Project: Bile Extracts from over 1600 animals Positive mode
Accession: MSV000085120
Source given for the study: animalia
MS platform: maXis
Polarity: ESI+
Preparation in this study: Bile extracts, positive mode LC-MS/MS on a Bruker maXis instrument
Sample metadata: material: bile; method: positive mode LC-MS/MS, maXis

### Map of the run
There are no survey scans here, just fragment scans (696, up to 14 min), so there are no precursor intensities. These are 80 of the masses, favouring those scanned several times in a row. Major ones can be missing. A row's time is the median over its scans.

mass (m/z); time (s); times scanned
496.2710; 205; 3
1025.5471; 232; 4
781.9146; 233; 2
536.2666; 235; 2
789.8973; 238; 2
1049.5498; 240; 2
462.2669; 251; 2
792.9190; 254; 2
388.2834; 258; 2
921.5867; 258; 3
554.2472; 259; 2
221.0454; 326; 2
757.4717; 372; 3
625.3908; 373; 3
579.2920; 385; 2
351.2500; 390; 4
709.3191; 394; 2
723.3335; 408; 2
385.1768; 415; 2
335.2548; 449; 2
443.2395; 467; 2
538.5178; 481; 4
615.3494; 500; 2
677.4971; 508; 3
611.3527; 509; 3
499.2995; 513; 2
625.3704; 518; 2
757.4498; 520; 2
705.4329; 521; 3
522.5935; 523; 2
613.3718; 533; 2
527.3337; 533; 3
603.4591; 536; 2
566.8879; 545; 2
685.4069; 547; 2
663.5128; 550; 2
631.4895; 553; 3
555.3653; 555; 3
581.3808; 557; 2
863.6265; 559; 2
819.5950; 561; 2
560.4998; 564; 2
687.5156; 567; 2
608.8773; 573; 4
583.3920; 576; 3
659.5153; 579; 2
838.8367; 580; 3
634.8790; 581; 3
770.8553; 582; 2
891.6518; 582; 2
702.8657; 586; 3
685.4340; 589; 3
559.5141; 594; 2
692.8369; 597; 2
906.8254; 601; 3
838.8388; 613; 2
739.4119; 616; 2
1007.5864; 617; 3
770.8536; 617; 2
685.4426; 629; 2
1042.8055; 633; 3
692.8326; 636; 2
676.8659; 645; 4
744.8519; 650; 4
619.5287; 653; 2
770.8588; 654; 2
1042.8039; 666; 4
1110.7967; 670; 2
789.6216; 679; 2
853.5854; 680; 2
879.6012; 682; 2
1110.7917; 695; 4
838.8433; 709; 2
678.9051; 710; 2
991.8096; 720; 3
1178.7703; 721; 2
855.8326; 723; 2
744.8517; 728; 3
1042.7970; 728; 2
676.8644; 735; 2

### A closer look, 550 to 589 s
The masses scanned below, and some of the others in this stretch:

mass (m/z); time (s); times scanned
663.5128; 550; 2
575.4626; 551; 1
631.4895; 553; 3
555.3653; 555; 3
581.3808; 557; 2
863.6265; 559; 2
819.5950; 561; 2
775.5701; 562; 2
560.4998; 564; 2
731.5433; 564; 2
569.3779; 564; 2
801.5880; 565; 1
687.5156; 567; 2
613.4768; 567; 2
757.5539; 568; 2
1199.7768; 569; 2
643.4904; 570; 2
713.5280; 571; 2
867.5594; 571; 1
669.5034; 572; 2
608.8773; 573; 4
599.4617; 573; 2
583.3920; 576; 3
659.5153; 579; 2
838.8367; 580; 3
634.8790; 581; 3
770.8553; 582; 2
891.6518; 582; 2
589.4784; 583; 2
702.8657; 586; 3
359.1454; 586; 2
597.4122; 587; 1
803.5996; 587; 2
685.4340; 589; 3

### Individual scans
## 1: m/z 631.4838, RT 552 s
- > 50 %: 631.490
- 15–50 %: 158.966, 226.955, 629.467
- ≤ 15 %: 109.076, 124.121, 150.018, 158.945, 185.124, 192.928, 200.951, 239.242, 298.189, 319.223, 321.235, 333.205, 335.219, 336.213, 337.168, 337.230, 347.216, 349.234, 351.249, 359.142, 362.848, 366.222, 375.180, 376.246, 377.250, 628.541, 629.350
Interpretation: Ion formula probably C37H68NaO6+. A better scan would help confirm this.

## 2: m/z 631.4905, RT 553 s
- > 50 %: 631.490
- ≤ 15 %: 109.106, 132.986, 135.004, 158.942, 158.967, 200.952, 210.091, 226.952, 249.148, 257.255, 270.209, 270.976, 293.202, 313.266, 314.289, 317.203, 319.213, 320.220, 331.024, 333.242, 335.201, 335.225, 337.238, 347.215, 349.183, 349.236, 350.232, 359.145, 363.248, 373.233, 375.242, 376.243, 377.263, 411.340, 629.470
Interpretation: Composition C37H68NaO6+; not identified further. A better scan would help confirm this.

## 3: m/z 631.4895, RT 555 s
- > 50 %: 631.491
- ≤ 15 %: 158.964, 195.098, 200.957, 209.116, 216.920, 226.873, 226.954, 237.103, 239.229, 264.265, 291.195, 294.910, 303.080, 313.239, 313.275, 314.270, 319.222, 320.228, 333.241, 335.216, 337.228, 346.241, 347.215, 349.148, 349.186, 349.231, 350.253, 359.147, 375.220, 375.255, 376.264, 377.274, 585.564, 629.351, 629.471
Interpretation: Ion formula probably C37H68NaO6+.

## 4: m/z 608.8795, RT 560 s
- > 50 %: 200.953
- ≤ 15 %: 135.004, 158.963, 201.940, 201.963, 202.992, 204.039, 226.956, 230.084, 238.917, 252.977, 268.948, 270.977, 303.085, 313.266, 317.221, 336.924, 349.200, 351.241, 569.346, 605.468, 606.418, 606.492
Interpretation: Reads as inorganic or metal-containing ion.

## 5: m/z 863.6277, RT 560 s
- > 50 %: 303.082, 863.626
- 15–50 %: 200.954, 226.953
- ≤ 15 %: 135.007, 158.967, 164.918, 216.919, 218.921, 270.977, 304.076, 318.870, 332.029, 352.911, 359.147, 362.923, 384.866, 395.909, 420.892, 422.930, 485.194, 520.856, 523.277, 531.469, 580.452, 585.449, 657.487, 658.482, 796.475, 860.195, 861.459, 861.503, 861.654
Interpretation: Ion formula probably C49H88N2O8P+. This ion alone may not settle the call.

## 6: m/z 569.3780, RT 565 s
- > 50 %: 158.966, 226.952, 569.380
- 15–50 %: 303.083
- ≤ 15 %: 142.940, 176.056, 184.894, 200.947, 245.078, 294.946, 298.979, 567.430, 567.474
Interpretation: Composition C33H54NaO6+; not identified further. This ion alone may not settle the call. Some main peaks are unassigned, so the spectrum may be mixed.

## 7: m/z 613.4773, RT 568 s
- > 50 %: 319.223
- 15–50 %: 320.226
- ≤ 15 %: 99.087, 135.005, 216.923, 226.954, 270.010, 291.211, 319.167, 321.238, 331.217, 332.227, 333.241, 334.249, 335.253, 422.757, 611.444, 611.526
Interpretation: Ion formula probably C39H65O5+. A better scan would help confirm this. Some main peaks are unassigned, so the spectrum may be mixed.

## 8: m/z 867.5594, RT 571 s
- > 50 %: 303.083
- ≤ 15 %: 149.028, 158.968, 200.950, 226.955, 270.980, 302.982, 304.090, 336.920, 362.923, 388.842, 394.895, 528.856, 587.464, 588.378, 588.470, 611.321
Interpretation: Ion formula probably C48H81N2NaO8P+. This ion alone may not settle the call.

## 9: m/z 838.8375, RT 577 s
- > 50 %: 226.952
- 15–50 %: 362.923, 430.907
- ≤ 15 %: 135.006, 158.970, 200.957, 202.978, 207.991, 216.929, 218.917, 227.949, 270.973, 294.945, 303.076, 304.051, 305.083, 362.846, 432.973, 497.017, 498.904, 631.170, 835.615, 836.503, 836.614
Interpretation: Reads as salt cluster ion.

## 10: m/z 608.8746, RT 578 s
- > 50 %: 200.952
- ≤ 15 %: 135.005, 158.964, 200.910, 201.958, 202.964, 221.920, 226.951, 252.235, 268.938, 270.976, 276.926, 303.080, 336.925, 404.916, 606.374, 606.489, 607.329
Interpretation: Reads as inorganic or metal-containing ion.

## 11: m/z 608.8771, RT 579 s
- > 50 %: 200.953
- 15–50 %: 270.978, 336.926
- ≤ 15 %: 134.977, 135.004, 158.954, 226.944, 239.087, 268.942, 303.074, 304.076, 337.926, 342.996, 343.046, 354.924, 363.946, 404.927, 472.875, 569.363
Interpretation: Reads as inorganic or metal-containing ion.

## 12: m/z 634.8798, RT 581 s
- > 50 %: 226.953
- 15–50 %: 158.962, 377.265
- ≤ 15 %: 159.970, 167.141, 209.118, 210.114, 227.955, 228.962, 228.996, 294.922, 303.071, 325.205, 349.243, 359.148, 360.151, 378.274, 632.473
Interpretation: Reads as salt cluster ion. A better scan would help confirm this.

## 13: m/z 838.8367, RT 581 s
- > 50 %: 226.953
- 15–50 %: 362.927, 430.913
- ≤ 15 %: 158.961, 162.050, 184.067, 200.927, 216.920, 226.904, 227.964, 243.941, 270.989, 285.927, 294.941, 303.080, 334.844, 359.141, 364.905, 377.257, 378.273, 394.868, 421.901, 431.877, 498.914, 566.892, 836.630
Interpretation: Reads as salt cluster ion.

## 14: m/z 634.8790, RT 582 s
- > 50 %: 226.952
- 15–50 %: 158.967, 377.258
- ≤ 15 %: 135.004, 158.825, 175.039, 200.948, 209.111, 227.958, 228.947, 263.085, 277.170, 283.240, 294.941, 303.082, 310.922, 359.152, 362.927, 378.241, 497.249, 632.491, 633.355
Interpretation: Reads as salt cluster ion.

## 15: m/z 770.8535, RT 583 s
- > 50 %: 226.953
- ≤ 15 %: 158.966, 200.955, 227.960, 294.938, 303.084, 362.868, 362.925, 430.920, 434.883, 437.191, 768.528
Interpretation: Reads as salt cluster ion.

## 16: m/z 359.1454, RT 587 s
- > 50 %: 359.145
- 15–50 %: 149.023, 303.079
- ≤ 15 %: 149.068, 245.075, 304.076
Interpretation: Ion formula probably C18H24NaO6+.

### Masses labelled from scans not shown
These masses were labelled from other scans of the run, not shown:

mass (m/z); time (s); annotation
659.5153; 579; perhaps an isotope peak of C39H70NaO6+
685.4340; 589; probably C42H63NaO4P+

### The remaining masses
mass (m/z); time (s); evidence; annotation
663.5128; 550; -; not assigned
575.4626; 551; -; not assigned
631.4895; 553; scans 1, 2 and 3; tentatively C37H68NaO6+
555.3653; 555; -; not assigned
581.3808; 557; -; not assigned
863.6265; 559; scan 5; tentatively C49H88N2O8P+
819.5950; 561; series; probably a PEG-type polymer or detergent, one of a series with steps of C2H4O
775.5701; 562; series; probably a PEG-type polymer or detergent, one of a series with steps of C2H4O
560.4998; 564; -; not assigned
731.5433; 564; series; probably a PEG-type polymer or detergent, one of a series with steps of C2H4O
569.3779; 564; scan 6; probably C33H54NaO6+ (the spectrum may be mixed)
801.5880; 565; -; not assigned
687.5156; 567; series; probably a PEG-type polymer or detergent, one of a series with steps of C2H4O
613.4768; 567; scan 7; tentatively C39H65O5+ (the spectrum may be mixed)
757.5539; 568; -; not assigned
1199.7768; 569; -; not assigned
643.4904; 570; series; probably a PEG-type polymer or detergent, one of a series with steps of C2H4O
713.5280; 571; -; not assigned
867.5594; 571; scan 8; tentatively C48H81N2NaO8P+
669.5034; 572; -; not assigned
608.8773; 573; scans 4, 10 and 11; probably an inorganic or metal-containing ion
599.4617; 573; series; probably a PEG-type polymer or detergent, one of a series with steps of C2H4O
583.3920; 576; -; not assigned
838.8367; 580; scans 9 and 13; probably a salt cluster ion
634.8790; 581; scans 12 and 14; probably a salt cluster ion
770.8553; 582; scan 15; probably a salt cluster ion
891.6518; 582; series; probably a PEG-type polymer or detergent, one of a series with steps of C2H4O
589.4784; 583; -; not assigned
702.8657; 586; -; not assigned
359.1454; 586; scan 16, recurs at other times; tentatively C18H24NaO6+ (perhaps background, or a peak's tail)
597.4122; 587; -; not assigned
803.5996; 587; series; probably a PEG-type polymer or detergent, one of a series with steps of C2H4O